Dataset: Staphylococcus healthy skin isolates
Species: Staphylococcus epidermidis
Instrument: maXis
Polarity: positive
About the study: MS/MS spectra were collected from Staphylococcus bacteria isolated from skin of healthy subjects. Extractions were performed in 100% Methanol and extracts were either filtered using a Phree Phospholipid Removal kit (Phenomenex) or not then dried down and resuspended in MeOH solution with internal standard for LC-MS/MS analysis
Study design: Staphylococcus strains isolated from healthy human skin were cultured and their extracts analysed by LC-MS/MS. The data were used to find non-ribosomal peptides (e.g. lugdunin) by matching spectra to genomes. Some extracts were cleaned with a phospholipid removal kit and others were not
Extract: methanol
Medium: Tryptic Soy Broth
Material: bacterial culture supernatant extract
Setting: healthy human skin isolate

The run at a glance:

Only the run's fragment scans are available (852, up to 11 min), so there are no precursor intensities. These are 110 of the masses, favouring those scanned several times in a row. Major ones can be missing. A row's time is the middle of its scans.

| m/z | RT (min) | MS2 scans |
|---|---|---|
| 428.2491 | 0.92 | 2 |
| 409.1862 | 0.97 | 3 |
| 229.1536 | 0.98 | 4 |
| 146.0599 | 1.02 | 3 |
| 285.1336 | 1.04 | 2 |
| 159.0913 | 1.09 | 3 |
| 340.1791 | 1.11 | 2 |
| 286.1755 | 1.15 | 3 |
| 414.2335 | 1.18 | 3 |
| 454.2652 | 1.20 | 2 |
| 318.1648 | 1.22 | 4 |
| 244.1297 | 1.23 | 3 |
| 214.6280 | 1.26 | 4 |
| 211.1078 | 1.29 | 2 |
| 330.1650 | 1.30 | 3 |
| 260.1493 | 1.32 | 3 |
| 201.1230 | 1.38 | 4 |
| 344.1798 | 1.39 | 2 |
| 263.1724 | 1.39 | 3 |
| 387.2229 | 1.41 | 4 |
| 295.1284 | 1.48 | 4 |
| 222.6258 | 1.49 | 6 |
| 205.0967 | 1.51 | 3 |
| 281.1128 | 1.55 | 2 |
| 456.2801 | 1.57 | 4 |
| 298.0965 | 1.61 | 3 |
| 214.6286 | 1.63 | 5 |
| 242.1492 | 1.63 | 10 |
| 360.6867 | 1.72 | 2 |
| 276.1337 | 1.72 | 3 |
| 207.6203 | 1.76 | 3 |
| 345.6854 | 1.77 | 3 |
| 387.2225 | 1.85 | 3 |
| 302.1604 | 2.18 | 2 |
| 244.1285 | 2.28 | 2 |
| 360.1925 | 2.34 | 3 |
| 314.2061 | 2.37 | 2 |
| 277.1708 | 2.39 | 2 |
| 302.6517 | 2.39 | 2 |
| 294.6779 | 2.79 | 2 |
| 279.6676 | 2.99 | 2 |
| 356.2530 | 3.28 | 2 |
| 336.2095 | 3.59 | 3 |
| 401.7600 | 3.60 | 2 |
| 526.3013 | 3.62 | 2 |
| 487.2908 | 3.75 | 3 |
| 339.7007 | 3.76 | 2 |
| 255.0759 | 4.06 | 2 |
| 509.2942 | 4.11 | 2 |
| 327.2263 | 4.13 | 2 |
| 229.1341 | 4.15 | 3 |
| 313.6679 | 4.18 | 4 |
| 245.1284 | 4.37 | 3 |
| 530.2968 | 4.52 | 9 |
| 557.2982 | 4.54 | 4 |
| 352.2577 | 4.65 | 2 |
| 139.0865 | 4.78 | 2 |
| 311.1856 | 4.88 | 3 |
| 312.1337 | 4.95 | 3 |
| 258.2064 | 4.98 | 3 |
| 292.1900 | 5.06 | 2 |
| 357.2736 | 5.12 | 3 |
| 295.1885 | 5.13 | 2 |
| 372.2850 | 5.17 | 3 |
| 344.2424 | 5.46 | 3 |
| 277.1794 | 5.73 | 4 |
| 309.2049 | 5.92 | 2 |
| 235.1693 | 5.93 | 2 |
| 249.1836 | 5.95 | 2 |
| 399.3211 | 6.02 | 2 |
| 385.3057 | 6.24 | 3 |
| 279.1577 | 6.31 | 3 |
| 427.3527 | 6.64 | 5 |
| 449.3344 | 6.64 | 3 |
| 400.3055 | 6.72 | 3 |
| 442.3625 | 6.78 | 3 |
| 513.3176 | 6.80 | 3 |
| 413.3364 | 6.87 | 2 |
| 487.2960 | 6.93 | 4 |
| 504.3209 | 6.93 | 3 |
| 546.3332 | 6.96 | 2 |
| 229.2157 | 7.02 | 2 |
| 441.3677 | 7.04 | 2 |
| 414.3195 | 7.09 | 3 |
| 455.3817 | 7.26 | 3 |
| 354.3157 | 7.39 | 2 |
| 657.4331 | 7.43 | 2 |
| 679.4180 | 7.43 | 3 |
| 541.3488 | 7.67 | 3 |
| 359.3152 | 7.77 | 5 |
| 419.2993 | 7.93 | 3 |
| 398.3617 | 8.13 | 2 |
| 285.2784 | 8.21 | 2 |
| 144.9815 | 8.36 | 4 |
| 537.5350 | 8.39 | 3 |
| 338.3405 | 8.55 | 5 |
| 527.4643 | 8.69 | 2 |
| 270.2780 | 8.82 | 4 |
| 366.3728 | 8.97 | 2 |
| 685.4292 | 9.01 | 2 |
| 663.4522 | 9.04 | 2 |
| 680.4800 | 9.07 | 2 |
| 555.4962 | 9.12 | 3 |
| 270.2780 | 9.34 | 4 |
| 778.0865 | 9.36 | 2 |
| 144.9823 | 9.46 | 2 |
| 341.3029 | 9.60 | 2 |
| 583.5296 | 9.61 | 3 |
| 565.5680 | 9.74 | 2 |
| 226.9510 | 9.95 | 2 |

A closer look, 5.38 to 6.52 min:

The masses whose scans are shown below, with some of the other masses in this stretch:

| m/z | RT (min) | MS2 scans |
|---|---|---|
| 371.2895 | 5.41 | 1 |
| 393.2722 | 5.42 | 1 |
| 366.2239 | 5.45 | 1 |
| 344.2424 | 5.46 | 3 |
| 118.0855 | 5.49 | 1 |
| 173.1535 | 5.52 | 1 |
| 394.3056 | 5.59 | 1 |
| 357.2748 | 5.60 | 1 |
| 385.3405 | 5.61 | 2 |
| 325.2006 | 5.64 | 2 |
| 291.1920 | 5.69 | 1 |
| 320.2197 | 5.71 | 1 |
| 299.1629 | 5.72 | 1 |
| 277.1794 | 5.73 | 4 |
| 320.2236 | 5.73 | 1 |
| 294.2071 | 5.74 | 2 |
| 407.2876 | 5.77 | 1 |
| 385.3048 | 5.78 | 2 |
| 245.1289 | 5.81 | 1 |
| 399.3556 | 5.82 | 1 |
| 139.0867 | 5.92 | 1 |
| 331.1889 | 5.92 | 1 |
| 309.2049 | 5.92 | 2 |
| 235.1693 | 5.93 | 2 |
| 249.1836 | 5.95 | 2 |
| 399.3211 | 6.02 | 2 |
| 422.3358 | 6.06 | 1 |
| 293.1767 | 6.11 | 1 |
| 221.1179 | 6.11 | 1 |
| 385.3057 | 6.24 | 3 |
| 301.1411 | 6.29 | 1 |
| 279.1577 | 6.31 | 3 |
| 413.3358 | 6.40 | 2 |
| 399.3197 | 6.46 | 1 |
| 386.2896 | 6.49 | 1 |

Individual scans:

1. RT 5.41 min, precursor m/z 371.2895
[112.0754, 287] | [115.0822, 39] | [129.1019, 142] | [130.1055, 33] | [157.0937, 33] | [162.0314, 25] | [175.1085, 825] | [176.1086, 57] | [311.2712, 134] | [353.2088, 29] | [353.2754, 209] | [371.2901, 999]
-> Ion C20H39N2O4+, likely [M+H]+ of C20H38N2O4; structure open.
Structure candidates for C20H38N2O4 [M+H]+, most likely first:
- CCCCCCCCCCCCC(=O)NC(CCCNC(C)=O)C(=O)O (in silico) 15%
- CCCCCCCCCCCCC(=O)NCCCC(NC(C)=O)C(=O)O (in silico) 7%
- something else 78%

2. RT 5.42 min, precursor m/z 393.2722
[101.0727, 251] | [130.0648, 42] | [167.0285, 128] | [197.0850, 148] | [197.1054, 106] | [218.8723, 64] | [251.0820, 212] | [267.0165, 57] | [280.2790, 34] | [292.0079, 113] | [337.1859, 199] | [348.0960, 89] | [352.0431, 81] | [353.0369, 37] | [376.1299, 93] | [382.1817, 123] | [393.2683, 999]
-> Elutes with scan 1, and the two masses fit one molecule, C20H38N2O4, as [M+H]+ there and [M+Na]+ here. The ion is then C20H38N2NaO4+.

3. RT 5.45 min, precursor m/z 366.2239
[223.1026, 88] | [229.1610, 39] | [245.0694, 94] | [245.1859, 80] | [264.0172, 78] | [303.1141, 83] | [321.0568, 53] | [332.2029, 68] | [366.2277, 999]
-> Ion formula probably C18H33NNaO5+. Another ion of the same compound would help confirm this.

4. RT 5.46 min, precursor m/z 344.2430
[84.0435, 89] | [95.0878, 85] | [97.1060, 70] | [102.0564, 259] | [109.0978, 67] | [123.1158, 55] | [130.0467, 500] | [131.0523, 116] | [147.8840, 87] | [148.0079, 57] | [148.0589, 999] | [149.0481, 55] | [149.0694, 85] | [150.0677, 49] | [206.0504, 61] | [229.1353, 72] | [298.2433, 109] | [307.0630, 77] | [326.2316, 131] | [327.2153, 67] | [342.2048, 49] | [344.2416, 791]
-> Losses from the precursor: H2O to 326.2316. Ion C18H34NO5+, likely [M+H]+ of C18H33NO5; structure open. A better scan would help confirm this.

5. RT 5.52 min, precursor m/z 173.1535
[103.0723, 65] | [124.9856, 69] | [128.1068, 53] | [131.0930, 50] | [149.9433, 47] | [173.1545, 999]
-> Ion formula probably C10H21O2+.

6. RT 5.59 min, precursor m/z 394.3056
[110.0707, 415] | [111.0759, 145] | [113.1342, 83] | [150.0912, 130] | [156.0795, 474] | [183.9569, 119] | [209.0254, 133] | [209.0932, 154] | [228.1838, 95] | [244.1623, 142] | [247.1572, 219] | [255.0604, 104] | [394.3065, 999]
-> Ion formula probably C22H40N3O3+. A better scan would help confirm this.
Structure candidates for C22H39N3O3 [M+H]+, most likely first:
- C16:0 N-Acyl Histidine, CCCCCCCCCCCCCCCC(=O)NC(Cc1cnc[nH]1)C(=O)O 11%
- something else 89%

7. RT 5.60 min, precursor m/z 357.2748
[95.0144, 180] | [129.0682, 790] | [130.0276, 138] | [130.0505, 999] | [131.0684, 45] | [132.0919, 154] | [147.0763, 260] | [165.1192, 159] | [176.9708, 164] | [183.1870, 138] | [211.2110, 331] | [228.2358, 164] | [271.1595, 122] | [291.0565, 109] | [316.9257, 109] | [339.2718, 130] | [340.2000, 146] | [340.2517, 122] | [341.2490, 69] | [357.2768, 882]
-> Losses from the precursor: NH3 to 340.2517, C5H7NO3 to 228.2358. [M+H]+ of C19H36N2O4; probably Gln-C14:0, CCCCCCCCCCCCCC(=O)NC(CCC(N)=O)C(=O)O or a near isomer.
Structure candidates for C19H36N2O4 [M+H]+, most likely first:
- Gln-C14:0, CCCCCCCCCCCCCC(=O)NC(CCC(N)=O)C(=O)O 38%
- 2-amino-5-oxo-5-(tetradecanoylamino)pentanoic acid, CCCCCCCCCCCCCC(=O)NC(=O)CCC(N)C(=O)O 6%
- 5-amino-5-oxo-4-(tetradecanoylamino)pentanoic acid, CCCCCCCCCCCCCC(=O)NC(CCC(=O)O)C(N)=O 6%
- something else 50%

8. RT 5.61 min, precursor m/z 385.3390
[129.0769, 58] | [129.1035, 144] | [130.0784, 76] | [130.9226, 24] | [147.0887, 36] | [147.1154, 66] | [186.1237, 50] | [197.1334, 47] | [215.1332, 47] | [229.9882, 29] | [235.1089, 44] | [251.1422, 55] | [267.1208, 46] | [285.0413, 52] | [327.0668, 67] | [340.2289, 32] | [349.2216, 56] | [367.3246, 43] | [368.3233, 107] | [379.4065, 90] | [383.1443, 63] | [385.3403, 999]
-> The ion is C22H45N2O3+. A better scan would help confirm this.

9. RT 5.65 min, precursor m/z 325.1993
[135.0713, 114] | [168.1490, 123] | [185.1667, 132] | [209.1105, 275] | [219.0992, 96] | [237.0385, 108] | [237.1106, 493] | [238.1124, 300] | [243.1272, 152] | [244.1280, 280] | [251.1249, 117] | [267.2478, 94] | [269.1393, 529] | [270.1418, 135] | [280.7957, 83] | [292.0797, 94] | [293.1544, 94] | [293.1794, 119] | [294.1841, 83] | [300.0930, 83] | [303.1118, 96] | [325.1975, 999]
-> Losses from the precursor: C4H8 to 269.1393. Ion formula probably C18H29O5+. A better scan would help confirm this.

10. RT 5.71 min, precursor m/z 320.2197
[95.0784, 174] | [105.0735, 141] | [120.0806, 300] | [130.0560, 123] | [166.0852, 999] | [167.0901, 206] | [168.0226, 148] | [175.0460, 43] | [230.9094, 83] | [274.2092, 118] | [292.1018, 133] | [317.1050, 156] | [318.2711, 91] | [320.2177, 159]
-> Likely Phe-C10:0, CCCCCCCCCC(=O)NC(Cc1ccccc1)C(=O)O (C19H29NO3, [M+H]+).
Structure candidates for C19H29NO3 [M+H]+, most likely first:
- Phe-C10:0, CCCCCCCCCC(=O)NC(Cc1ccccc1)C(=O)O 77%
- 2-(3,7-dimethyloctanoylamino)-3-phenylpropanoic acid, CC(C)CCCC(C)CC(=O)NC(Cc1ccccc1)C(=O)O 4%
- something else 19%

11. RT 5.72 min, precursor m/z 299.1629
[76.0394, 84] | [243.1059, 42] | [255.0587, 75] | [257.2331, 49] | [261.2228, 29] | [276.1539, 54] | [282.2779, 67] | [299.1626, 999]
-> Ion formula probably C17H24NaO3+. Another ion of the same compound would help confirm this.

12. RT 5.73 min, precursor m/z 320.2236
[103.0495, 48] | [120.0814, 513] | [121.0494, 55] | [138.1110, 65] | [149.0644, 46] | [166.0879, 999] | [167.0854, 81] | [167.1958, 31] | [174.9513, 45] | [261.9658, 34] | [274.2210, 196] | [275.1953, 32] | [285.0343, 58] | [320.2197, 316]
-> Losses from the precursor: CH2O2 to 274.2210. Ion C19H30NO3+, likely [M+H]+ of C19H29NO3; structure open. A better scan would help confirm this.
Structure candidates for C19H29NO3 [M+H]+, most likely first:
- Phe-C10:0, CCCCCCCCCC(=O)NC(Cc1ccccc1)C(=O)O 14%
- 2-(3,7-dimethyloctanoylamino)-3-phenylpropanoic acid, CC(C)CCCC(C)CC(=O)NC(Cc1ccccc1)C(=O)O 7%
- something else 79%

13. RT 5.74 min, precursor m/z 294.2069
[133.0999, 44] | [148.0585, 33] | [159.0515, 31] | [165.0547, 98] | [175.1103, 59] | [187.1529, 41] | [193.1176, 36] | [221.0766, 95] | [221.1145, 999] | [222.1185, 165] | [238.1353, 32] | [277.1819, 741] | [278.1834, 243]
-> The ion is C17H28NO3+.

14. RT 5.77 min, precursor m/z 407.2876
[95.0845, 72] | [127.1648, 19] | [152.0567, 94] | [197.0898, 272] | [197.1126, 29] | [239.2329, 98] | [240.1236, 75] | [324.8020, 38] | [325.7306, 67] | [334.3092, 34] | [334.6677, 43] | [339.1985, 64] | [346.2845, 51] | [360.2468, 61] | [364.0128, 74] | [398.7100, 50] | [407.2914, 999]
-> Ion formula probably C21H40N2NaO4+. Another ion of the same compound would help confirm this.

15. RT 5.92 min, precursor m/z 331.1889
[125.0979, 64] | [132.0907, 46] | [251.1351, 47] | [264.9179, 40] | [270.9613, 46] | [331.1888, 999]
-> The ion is C18H28NaO4+. Another ion of the same compound would help confirm this.

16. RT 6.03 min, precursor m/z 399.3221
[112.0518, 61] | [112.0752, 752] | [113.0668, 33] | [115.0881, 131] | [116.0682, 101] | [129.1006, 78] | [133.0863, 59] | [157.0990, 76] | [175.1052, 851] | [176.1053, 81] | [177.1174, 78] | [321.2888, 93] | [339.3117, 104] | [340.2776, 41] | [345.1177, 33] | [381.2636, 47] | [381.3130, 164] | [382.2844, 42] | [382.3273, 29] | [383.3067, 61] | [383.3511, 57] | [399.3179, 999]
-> Losses from the precursor: H2O to 381.3130. Ion C22H43N2O4+, likely [M+H]+ of C22H42N2O4; structure open.
Structure candidates for C22H42N2O4 [M+H]+, most likely first:
- CCCCCCCCCCCCCCC(=O)NC(CCCNC(C)=O)C(=O)O (in silico) 15%
- CCCCCCCCCCCCCCC(=O)NCCCC(NC(C)=O)C(=O)O (in silico) 5%
- something else 80%

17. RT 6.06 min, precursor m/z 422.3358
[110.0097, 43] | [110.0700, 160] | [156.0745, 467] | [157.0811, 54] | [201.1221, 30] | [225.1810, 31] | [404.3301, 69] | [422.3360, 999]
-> The ion is C24H44N3O3+.

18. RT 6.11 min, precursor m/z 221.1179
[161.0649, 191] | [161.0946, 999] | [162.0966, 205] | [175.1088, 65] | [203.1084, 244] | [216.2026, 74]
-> The ion is C13H17O3+.

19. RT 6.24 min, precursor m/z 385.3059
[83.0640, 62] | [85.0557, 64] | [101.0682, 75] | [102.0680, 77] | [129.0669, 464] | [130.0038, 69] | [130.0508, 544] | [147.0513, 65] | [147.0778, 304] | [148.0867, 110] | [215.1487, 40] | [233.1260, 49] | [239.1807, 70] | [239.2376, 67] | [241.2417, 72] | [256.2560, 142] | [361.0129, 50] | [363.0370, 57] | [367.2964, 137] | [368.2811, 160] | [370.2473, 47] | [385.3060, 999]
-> Losses from the precursor: NH3 to 368.2811, H2O to 367.2964. Tentatively Gln-C16:0, CCCCCCCCCCCCCCCC(=O)NC(CCC(N)=O)C(=O)O or a related isomer (C21H40N2O4, [M+H]+).
Structure candidates for C21H40N2O4 [M+H]+, most likely first:
- Gln-C16:0, CCCCCCCCCCCCCCCC(=O)NC(CCC(N)=O)C(=O)O 16%
- 2-amino-5-(hexadecanoylamino)-5-oxopentanoic acid, CCCCCCCCCCCCCCCC(=O)NC(=O)CCC(N)C(=O)O 4%
- 5-amino-4-(hexadecanoylamino)-5-oxopentanoic acid, CCCCCCCCCCCCCCCC(=O)NC(CCC(=O)O)C(N)=O 3%
- something else 77%

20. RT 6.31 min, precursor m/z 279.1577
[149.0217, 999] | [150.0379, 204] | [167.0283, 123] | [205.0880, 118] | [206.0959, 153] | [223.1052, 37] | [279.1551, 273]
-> Ion C16H23O4+, likely [M+H]+ of C16H22O4; structure open.

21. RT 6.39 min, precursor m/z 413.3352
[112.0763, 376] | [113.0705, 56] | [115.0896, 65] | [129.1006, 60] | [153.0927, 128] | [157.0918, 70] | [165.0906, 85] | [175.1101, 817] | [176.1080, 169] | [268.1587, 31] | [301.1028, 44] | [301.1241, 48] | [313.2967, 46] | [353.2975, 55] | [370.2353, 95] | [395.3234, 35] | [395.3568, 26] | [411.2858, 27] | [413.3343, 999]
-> Ion C23H45N2O4+, likely [M+H]+ of C23H44N2O4; structure open.
Structure candidates for C23H44N2O4 [M+H]+, most likely first:
- CCCCCCCCCCCCCCCC(=O)NC(CCCNC(C)=O)C(=O)O (in silico) 18%
- CCCCCCCCCCCCCCCC(=O)NCCCC(NC(C)=O)C(=O)O 12%
- something else 70%

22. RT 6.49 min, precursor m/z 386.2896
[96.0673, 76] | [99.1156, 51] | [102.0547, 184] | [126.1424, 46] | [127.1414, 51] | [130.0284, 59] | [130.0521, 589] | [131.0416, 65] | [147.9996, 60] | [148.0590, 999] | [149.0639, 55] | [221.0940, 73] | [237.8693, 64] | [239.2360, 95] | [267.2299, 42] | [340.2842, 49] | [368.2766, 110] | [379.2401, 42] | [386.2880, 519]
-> Losses from the precursor: H2O to 368.2766. Ion formula probably C21H40NO5+. A better scan would help confirm this.
Structure candidates for C21H39NO5 [M+H]+, most likely first:
- N-Palmitoyl glutamic acid, CCCCCCCCCCCCCCCC(=O)NC(CCC(=O)O)C(=O)O 19%
- 5-butoxy-2-(dodecanoylamino)-5-oxopentanoic acid, CCCCCCCCCCCC(=O)NC(CCC(=O)OCCCC)C(=O)O 4%
- 2-(hexadecanoylamino)-4-methoxy-4-oxobutanoic acid, CCCCCCCCCCCCCCCC(=O)NC(CC(=O)OC)C(=O)O 3%
- something else 74%

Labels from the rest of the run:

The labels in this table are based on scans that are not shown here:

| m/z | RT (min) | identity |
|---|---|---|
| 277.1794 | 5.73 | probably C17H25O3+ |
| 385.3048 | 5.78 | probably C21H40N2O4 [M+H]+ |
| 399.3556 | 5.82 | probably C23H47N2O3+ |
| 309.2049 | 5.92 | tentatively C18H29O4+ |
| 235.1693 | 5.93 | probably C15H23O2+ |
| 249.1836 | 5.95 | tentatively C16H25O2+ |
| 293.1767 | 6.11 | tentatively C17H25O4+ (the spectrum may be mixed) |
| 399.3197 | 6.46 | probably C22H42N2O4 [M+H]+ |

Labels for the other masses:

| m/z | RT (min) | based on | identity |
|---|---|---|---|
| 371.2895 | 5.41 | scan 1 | probably C20H38N2O4 [M+H]+ |
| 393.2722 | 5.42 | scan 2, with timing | probably [M+Na]+ of the molecule that gives 371.2895 (C20H38N2O4) |
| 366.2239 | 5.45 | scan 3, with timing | probably [M+Na]+ of the molecule that gives 344.2424 (C18H33NO5) |
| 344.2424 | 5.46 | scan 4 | probably C18H33NO5 [M+H]+ |
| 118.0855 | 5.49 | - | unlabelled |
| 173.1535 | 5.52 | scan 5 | tentatively C10H21O2+ |
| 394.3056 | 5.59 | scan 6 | tentatively C22H40N3O3+ |
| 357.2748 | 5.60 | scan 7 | likely Gln-C14:0 or an isomer, C19H36N2O4 [M+H]+ |
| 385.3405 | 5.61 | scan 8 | probably C22H45N2O3+ |
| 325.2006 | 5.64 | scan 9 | tentatively C18H29O5+ |
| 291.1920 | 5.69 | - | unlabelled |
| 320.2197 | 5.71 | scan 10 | likely Phe-C10:0, C19H29NO3 [M+H]+ |
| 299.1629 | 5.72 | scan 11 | tentatively C17H24NaO3+ |
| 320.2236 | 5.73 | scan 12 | probably C19H29NO3 [M+H]+ |
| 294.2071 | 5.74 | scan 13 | C17H28NO3+ |
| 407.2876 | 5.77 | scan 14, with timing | probably [M+Na]+ of the molecule that gives 385.3048 (C21H40N2O4) |
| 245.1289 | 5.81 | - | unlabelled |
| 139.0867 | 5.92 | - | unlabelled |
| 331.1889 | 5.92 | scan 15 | probably C18H28NaO4+ |
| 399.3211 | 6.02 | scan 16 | probably C22H42N2O4 [M+H]+ |
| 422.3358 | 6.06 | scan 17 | probably C24H44N3O3+ |
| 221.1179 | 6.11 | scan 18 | C13H17O3+ |
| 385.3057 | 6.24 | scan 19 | tentatively Gln-C16:0 or an isomer, C21H40N2O4 [M+H]+ |
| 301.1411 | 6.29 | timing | probably [M+Na]+ of the molecule that gives 279.1577 (C16H22O4) |
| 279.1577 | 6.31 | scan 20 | probably C16H22O4 [M+H]+ |
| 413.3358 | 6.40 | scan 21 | probably C23H44N2O4 [M+H]+ |
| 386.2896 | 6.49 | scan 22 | tentatively C21H40NO5+ |

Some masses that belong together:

- At 5.41 min, 2 masses probably come from one molecule, C20H38N2O4: 371.2895 [M+H]+ and 393.2722 [M+Na]+.
- At 5.46 min, 2 masses probably come from one molecule, C18H33NO5: 344.2424 [M+H]+ and 366.2239 [M+Na]+.
- At 5.78 min, 2 masses probably come from one molecule, C21H40N2O4: 385.3048 [M+H]+ and 407.2876 [M+Na]+.
- At 6.31 min, 2 masses probably come from one molecule, C16H22O4: 279.1577 [M+H]+ and 301.1411 [M+Na]+.